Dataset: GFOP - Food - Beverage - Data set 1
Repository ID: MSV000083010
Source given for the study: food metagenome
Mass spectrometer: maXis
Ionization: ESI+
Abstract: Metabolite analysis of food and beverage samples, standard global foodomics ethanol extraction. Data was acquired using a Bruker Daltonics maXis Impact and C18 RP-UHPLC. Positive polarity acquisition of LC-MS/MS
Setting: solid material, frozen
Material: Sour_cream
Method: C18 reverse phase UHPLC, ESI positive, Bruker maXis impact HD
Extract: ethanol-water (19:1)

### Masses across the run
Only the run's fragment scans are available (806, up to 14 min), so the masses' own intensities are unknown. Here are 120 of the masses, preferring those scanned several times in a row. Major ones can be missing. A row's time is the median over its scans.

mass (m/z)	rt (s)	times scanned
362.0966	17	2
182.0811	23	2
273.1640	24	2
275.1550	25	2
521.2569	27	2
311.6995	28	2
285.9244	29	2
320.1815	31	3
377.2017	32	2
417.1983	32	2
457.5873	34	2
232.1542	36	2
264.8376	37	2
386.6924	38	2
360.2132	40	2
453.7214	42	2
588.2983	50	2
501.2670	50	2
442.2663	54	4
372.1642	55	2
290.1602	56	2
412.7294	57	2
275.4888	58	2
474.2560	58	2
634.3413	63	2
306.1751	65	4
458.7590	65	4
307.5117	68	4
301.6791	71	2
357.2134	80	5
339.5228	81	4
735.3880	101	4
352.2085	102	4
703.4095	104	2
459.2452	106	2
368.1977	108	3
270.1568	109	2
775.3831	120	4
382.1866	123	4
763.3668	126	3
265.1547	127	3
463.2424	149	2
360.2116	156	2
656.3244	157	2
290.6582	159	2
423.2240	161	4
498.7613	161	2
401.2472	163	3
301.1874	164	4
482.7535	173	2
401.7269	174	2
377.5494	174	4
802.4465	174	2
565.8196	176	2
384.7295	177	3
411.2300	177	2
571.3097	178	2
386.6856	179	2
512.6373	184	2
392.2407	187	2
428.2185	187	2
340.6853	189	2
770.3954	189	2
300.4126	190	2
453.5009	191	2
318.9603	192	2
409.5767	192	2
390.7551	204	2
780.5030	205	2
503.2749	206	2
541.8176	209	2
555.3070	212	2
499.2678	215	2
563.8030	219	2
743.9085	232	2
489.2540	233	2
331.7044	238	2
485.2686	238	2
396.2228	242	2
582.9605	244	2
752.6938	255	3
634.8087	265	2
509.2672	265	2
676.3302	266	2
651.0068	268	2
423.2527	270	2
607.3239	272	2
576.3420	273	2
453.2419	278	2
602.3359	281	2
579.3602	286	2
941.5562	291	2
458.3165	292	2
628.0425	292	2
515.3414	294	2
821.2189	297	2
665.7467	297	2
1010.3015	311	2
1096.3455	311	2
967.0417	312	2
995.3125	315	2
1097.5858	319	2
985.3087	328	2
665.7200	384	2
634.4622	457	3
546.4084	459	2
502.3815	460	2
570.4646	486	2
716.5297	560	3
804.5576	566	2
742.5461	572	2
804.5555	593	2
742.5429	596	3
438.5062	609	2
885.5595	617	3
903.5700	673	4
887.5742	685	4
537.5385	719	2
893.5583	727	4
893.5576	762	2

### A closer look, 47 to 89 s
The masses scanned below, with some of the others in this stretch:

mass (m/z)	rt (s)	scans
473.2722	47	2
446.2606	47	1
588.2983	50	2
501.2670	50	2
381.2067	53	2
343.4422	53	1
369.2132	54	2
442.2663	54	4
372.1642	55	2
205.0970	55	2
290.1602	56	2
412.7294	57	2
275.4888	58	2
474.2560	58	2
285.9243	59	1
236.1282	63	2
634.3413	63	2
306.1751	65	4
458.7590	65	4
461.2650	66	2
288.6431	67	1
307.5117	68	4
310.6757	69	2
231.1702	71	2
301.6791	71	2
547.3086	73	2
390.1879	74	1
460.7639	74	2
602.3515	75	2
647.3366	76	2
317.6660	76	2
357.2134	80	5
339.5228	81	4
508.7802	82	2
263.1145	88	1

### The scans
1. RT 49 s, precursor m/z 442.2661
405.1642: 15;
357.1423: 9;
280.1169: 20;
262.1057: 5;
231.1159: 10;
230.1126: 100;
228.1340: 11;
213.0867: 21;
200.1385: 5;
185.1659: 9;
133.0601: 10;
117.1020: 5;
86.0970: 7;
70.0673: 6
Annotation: The ion is C20H36N5O6+. A better scan would help confirm this.

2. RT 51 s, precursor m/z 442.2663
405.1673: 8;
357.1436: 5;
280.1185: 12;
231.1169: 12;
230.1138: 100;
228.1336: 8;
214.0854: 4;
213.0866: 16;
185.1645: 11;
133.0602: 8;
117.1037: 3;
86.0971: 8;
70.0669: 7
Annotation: C20H36N5O6+; most likely C20H35N5O6 as [M+H]+. No structure assigned.
Possible structures for C20H35N5O6 [M+H]+ (probability): CCC(C)C(N)C(=O)NC(C(=O)N1CCCC1C(=O)NC(CC(N)=O)C(=O)O)C(C)C (in silico) 10%; CC(C)CC(N)C(=O)NC(C(=O)N1CCCC1C(=O)NC(CC(N)=O)C(=O)O)C(C)C (in silico) 7%; something else 83%
Annotated peaks: 280.1185: C14H18NO5+; 230.1138: C9H16N3O4+; 213.0866: C9H13N2O4+; 185.1645: C10H21N2O+; 133.0602: C4H9N2O3+; 86.0971: C5H12N+

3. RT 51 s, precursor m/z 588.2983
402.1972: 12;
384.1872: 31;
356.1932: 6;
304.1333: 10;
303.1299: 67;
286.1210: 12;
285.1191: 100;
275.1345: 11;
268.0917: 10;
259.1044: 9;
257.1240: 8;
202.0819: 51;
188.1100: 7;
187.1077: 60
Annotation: C24H42N7O10+; most likely C24H41N7O10 as [M+H]+. No structure assigned. Likely class: Carboxylic acids and derivatives.
Annotated peaks: 259.1044: C9H15N4O5+; 202.0819: C7H12N3O4+; 187.1077: C8H15N2O3+

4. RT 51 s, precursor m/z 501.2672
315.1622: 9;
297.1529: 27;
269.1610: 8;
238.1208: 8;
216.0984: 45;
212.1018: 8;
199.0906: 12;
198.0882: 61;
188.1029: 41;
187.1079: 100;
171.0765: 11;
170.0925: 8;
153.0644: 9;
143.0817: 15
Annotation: Ion formula probably C21H37N6O8+.
Annotated peaks: 315.1622: C8H23N6O7+; 297.1529: C8H21N6O6+; 216.0984: C8H14N3O4+; 198.0882: C8H12N3O3+; 188.1029: C7H14N3O3+; 187.1079: C8H15N2O3+; 171.0765: C7H11N2O3+; 170.0925: C7H12N3O2+; 143.0817: C6H11N2O2+

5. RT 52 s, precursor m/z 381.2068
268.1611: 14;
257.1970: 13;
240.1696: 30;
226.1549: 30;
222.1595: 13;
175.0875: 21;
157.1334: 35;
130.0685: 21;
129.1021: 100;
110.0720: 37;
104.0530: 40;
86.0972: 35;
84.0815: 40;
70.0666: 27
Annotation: Low-mass fragments fit 86.0972 C5H12N+, 84.0815 C5H10N+.

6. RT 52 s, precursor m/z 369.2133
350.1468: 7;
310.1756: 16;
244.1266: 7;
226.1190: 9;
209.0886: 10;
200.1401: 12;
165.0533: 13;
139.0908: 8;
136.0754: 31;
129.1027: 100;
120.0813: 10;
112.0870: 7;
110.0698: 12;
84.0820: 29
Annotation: Ion formula probably C17H29N4O5+.
Annotated peaks: 310.1756: C15H24N3O4+ (loss of C2H5NO); 226.1190: C10H16N3O3+; 209.0886: C5H13N4O5+; 200.1401: C9H18N3O2+; 165.0533: C7H7N3O2+•; 136.0754: C8H10NO+; 129.1027: C6H13N2O+; 120.0813: C8H10N+; 112.0870: C5H10N3+

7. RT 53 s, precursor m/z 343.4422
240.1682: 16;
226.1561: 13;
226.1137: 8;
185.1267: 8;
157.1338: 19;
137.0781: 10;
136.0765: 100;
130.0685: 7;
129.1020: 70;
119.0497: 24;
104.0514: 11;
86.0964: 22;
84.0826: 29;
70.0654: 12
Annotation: Low-mass fragments fit 136.0765 C8H10NO+, 86.0964 C5H12N+, 70.0654 C4H8N+.

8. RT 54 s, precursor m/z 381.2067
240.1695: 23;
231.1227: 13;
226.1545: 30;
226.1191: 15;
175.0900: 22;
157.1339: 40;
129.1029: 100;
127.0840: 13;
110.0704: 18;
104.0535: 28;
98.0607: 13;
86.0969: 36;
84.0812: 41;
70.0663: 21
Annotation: Low-mass fragments fit 157.1339 C8H17N2O+, 129.1029 C6H13N2O+, 98.0607 C5H8NO+, 86.0969 C5H12N+, 84.0812 C5H10N+.

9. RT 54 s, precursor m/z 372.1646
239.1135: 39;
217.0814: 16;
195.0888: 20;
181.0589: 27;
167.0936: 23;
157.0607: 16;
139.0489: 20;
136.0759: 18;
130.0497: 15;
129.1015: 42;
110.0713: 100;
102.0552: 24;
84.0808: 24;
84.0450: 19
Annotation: Low-mass fragments fit 157.0607 C6H9N2O3+, 136.0759 C8H10NO+, 130.0497 C5H8NO3+, 110.0713 C5H8N3+, 102.0552 C4H8NO2+, 84.0808 C5H10N+, 84.0450 C4H6NO+.

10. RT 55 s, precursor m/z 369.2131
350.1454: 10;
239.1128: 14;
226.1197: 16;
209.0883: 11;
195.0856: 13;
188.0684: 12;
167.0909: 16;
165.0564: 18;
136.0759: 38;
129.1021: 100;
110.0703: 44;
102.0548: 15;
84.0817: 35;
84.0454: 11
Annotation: C17H29N4O5+; most likely C17H28N4O5 as [M+H]+. No structure assigned.
Annotated peaks: 226.1197: C10H16N3O3+; 209.0883: C5H13N4O5+; 167.0909: C6H15O5+; 136.0759: C8H10NO+; 129.1021: C6H13N2O+; 102.0548: C4H8NO2+; 84.0817: C5H10N+; 84.0454: C4H6NO+

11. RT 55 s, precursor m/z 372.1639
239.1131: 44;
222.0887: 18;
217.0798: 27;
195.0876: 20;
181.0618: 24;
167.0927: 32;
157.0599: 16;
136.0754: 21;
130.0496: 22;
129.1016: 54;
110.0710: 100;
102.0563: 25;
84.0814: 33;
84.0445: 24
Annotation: Low-mass fragments fit 130.0496 C5H8NO3+, 110.0710 C5H8N3+, 84.0814 C5H10N+, 84.0445 C4H6NO+.

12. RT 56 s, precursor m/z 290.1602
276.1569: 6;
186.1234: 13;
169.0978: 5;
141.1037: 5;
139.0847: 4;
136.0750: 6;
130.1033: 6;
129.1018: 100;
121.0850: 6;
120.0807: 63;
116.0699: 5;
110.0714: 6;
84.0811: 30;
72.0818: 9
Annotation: Ion formula probably C13H24NO6+. This ion alone may not settle the call.

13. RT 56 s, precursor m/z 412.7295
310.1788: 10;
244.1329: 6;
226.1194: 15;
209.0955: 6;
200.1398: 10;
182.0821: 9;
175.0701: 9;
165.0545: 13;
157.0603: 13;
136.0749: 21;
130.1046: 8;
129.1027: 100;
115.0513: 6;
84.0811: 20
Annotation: Low-mass fragments fit 129.1027 C6H13N2O+, 84.0811 C5H10N+.

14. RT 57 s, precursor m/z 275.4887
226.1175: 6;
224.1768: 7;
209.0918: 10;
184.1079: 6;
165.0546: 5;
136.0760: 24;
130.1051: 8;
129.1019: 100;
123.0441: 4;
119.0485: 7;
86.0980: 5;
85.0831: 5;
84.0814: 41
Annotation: No confident match or formula.

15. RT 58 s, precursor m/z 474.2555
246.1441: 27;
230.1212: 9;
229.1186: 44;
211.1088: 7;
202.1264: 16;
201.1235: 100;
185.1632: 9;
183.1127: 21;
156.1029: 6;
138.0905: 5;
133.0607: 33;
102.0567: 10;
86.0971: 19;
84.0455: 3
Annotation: The ion is C20H36N5O8+.
Annotated peaks: 229.1186: C10H17N2O4+; 211.1088: C10H15N2O3+; 201.1235: C9H17N2O3+; 183.1127: C9H15N2O2+; 156.1029: C8H14NO2+; 133.0607: C4H9N2O3+; 86.0971: C5H12N+

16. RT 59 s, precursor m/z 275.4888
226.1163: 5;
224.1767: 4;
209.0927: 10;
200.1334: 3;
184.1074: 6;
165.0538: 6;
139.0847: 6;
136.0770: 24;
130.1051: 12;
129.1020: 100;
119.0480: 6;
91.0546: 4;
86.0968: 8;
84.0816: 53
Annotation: Not annotated.

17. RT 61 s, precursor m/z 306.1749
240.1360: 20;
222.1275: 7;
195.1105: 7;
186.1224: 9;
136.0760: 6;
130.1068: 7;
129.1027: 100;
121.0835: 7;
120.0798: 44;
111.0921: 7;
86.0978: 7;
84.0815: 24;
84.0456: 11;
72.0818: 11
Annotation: Low-mass fragments fit 111.0921 C6H11N2+, 84.0815 C5H10N+.

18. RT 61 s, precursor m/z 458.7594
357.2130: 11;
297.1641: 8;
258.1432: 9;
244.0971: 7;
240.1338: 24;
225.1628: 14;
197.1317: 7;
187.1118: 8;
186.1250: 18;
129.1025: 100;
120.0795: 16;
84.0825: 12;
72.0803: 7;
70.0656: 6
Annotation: Low-mass fragments fit 129.1025 C6H13N2O+, 72.0803 C4H10N+, 70.0656 C4H8N+.

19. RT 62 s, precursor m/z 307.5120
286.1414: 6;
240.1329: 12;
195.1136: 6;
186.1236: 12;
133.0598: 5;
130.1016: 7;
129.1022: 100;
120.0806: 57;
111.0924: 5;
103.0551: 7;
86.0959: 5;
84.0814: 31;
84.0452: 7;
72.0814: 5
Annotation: Low-mass fragments fit 103.0551 C8H7+, 84.0814 C5H10N+, 84.0452 C4H6NO+, 72.0814 C4H10N+.

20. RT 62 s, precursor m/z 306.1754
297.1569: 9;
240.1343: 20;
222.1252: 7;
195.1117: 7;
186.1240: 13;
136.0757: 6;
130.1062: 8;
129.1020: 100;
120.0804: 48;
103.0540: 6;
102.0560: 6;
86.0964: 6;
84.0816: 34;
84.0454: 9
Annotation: Low-mass fragments fit 103.0540 C8H7+, 86.0964 C5H12N+, 84.0816 C5H10N+.

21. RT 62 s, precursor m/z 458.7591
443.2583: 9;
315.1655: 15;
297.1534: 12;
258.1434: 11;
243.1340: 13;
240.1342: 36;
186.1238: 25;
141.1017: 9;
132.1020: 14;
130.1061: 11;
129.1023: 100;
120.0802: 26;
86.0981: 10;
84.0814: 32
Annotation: Low-mass fragments fit 132.1020 C6H14NO2+, 129.1023 C6H13N2O+, 84.0814 C5H10N+.

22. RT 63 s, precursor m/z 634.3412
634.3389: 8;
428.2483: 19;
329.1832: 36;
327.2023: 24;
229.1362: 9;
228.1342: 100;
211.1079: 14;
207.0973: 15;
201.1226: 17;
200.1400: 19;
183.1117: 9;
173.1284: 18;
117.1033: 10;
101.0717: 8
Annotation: C26H48N7O11+; most likely C26H47N7O11 as [M+H]+. No structure assigned. Likely class: Carboxylic acids and derivatives.
Possible structures for C26H47N7O11 [M+H]+ (probability): CC(C)C(N)C(=O)NC(CCC(N)=O)C(=O)NC(C(=O)NC(C(=O)NC(CO)C(=O)NC(C(=O)O)C(C)O)C(C)O)C(C)C (in silico) 17%; something else 83%
Annotated peaks: 634.3389: precursor; 329.1832: C14H25N4O5+; 228.1342: C10H18N3O3+; 211.1079: C10H15N2O3+; 207.0973: C7H15N2O5+; 200.1400: C9H18N3O2+; 173.1284: C8H17N2O2+; 117.1033: C5H13N2O+; 101.0717: C4H9N2O+

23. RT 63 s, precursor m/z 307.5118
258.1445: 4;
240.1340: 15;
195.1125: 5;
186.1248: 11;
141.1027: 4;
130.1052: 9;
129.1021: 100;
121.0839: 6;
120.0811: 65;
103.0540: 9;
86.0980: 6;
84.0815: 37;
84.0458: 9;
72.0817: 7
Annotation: Low-mass fragments fit 103.0540 C8H7+, 84.0815 C5H10N+.

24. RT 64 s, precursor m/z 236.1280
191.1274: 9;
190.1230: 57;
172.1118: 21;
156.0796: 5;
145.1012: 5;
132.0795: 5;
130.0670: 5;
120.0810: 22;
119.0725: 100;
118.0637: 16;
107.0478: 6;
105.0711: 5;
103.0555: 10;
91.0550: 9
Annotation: C13H18NO3+; most likely C13H17NO3 as [M+H]+. No structure assigned. Likely class: Carboxylic acids and derivatives.
Possible structures for C13H17NO3 [M+H]+ (probability): CC(=O)C(C)NC(Cc1ccccc1)C(=O)O (in silico) 19%; something else 81%
Annotated peaks: 190.1230: C12H16NO+ (loss of CH2O2); 172.1118: C12H14N+ (loss of CH2O2 + H2O); 145.1012: C11H13+ (loss of C2H5NO3); 120.0810: C8H10N+; 119.0725: C8H9N+•; 91.0550: C7H7+

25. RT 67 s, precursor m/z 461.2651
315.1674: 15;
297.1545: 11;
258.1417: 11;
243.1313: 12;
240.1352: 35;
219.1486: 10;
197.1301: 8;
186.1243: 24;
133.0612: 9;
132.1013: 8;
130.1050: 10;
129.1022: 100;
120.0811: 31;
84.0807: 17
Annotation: Low-mass fragments fit 120.0811 C8H10N+, 84.0807 C5H10N+.

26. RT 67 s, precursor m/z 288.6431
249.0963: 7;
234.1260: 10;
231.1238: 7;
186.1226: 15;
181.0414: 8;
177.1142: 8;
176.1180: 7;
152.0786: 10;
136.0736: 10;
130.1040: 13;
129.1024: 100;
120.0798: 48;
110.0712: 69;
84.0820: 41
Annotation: No confident match or formula.

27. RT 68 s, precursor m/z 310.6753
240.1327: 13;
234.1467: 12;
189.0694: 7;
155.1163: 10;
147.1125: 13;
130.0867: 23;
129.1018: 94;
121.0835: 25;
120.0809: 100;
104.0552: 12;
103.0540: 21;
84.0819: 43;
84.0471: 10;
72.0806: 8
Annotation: Low-mass fragments fit 103.0540 C8H7+, 72.0806 C4H10N+.

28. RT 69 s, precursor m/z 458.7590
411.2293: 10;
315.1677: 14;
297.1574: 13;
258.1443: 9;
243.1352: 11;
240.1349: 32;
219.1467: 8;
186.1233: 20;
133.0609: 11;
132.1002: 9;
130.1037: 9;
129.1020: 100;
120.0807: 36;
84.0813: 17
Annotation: Low-mass fragments fit 120.0807 C8H10N+, 84.0813 C5H10N+.

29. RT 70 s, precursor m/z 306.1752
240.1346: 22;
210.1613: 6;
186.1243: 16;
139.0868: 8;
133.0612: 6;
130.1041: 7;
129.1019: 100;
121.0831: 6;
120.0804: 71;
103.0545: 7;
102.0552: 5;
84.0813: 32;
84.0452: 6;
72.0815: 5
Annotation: Low-mass fragments fit 103.0545 C8H7+, 102.0552 C4H8NO2+, 84.0813 C5H10N+, 84.0452 C4H6NO+, 72.0815 C4H10N+.

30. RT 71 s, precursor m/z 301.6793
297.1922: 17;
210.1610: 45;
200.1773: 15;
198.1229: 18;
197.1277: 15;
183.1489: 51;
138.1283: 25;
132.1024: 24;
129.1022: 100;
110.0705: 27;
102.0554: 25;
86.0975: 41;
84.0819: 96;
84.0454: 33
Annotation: Unassigned.

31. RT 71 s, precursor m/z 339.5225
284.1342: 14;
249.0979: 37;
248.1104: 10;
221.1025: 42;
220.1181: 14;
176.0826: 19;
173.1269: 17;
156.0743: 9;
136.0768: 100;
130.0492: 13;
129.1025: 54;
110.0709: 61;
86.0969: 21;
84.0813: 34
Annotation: Low-mass fragments fit 129.1025 C6H13N2O+, 110.0709 C5H8N3+, 86.0969 C5H12N+, 84.0813 C5H10N+.

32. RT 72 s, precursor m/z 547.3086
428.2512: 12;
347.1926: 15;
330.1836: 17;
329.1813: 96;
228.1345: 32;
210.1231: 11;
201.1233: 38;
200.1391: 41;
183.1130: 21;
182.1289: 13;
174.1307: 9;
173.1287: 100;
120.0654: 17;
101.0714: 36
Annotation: C23H43N6O9+; most likely C23H42N6O9 as [M+H]+. No structure assigned. Likely class: Carboxylic acids and derivatives.
Possible structures for C23H42N6O9 [M+H]+ (probability): CC(C)C(NC(=O)C(CCC(N)=O)NC(=O)C(NC(=O)C(N)C(C)O)C(C)C)C(=O)NC(C(=O)O)C(C)O (in silico) 18%; something else 82%
Annotated peaks: 428.2512: C19H34N5O6+; 347.1926: C14H27N4O6+; 228.1345: C10H18N3O3+; 201.1233: C9H17N2O3+; 200.1391: C9H18N3O2+; 183.1130: C9H15N2O2+; 182.1289: C9H16N3O+; 173.1287: C8H17N2O2+; 120.0654: C4H10NO3+; 101.0714: C4H9N2O+

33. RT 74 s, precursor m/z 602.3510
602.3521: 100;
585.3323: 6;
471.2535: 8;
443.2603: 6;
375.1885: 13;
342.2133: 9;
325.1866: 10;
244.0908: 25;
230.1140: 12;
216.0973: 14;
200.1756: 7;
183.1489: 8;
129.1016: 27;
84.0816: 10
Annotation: C26H48N7O9+; most likely C26H47N7O9 as [M+H]+. No structure assigned. Likely class: Carboxylic acids and derivatives.
Possible structures for C26H47N7O9 [M+H]+ (probability): CC(C)CC(NC(=O)C(CCC(=O)O)NC(=O)C(CC(N)=O)NC(=O)C(NC(=O)C(N)CCCCN)C(C)C)C(=O)O (in silico) 9%; CCC(C)C(NC(=O)C(CCC(=O)O)NC(=O)C(CC(N)=O)NC(=O)C(NC(=O)C(N)CCCCN)C(C)C)C(=O)O (in silico) 4%; something else 87%
Annotated peaks: 602.3521: precursor; 443.2603: C19H35N6O6+; 375.1885: C15H27N4O7+; 230.1140: C9H16N3O4+; 200.1756: C10H22N3O+; 183.1489: C10H19N2O+; 129.1016: C6H13N2O+; 84.0816: C5H10N+

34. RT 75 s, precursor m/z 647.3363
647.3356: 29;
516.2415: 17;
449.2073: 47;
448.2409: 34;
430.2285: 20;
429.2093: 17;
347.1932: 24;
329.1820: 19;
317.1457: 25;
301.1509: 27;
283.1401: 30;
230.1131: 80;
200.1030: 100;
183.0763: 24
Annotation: C26H47N8O11+; most likely C26H46N8O11 as [M+H]+. No structure assigned. Likely class: Carboxylic acids and derivatives.
Possible structures for C26H46N8O11 [M+H]+ (probability): CC(C)CC(NC(=O)C(CO)NC(=O)C(CCC(N)=O)NC(=O)C(NC(=O)C(CCC(N)=O)NC(=O)C(C)N)C(C)O)C(=O)O (in silico) 19%; something else 81%
Annotated peaks: 647.3356: precursor; 516.2415: C20H34N7O9+; 448.2409: C18H34N5O8+; 230.1131: C9H16N3O4+; 200.1030: C8H14N3O3+; 183.0763: C8H11N2O3+

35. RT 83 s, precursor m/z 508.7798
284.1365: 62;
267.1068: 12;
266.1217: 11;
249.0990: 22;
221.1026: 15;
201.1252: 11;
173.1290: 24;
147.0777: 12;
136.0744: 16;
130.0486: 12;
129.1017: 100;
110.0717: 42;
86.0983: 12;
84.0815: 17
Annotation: Low-mass fragments fit 173.1290 C8H17N2O2+, 110.0717 C5H8N3+, 84.0815 C5H10N+.

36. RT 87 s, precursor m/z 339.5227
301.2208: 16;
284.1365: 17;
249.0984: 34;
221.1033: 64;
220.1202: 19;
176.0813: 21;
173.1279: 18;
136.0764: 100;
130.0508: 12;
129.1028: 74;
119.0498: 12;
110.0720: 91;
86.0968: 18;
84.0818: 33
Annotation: Low-mass fragments fit 136.0764 C8H10NO+, 130.0508 C5H8NO3+, 129.1028 C6H13N2O+, 86.0968 C5H12N+.

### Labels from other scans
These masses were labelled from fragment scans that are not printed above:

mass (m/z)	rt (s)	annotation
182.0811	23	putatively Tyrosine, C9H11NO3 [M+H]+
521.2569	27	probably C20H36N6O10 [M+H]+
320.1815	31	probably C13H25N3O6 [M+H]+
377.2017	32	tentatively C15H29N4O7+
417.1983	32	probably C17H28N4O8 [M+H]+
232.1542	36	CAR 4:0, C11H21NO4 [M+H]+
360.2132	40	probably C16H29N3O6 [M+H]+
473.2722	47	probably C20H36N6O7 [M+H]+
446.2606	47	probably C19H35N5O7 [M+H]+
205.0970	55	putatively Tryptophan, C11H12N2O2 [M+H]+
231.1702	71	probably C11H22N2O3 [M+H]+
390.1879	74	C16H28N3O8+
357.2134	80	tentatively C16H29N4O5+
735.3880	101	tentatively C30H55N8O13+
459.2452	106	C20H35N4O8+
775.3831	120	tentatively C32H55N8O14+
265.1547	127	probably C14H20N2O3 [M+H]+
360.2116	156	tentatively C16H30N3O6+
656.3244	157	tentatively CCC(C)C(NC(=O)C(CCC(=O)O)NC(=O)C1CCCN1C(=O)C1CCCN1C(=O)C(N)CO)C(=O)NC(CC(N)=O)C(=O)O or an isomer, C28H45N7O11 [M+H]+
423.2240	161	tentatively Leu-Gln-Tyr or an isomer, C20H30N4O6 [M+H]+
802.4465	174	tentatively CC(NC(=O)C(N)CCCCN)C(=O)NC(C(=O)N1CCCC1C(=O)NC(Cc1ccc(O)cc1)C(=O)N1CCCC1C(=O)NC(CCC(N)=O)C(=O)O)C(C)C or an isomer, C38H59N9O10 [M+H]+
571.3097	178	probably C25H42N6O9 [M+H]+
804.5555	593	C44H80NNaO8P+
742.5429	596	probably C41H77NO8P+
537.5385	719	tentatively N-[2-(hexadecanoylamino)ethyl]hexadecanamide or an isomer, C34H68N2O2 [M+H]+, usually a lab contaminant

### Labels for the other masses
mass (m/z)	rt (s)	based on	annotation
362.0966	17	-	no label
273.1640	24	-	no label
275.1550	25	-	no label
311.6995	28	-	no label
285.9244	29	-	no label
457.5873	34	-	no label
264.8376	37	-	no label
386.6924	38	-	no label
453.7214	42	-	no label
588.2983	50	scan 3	probably C24H41N7O10 [M+H]+
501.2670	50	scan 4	tentatively C21H37N6O8+
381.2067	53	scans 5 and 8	no label
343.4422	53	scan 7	no label
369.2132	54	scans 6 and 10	probably C17H28N4O5 [M+H]+
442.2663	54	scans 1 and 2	probably C20H35N5O6 [M+H]+
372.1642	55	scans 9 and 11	no label
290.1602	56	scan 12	tentatively C13H24NO6+
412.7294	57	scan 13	no label
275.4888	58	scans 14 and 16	no label
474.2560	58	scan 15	C20H36N5O8+
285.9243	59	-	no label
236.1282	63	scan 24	probably C13H17NO3 [M+H]+
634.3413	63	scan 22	probably C26H47N7O11 [M+H]+
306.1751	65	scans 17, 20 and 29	no label
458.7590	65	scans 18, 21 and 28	no label
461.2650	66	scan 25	no label
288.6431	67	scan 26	no label
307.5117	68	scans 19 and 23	no label
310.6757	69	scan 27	no label
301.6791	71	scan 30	no label
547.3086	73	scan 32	probably C23H42N6O9 [M+H]+
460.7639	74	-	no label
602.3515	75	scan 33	probably C26H47N7O9 [M+H]+
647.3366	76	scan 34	probably C26H46N8O11 [M+H]+
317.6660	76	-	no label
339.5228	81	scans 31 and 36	no label
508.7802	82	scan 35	no label
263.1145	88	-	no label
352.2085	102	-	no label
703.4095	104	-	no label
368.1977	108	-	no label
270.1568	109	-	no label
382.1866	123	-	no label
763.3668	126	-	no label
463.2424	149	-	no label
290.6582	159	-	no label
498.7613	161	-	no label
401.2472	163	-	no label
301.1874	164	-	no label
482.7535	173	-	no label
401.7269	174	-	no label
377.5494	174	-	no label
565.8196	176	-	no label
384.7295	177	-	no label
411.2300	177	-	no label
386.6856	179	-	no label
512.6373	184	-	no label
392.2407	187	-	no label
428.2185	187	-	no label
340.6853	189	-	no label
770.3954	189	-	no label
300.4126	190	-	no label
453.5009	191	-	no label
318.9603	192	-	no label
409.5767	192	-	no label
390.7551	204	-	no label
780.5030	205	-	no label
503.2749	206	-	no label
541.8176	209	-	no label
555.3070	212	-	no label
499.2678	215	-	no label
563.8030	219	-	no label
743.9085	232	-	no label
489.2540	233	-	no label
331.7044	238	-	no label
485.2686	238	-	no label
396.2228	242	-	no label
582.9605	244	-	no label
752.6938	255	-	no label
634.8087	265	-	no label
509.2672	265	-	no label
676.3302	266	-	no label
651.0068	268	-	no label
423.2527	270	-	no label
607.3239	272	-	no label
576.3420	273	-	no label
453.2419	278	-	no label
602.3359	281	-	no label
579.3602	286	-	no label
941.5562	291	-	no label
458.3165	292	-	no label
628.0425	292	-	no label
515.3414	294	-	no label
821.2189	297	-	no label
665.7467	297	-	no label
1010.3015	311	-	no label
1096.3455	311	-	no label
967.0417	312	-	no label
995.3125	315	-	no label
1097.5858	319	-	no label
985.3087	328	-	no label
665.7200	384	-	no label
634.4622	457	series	likely a PEG-type polymer or detergent, in a series 44.026 Da apart in neutral mass
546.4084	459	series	likely a PEG-type polymer or detergent, in a series 44.026 Da apart in neutral mass
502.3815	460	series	likely a PEG-type polymer or detergent, in a series 44.026 Da apart in neutral mass
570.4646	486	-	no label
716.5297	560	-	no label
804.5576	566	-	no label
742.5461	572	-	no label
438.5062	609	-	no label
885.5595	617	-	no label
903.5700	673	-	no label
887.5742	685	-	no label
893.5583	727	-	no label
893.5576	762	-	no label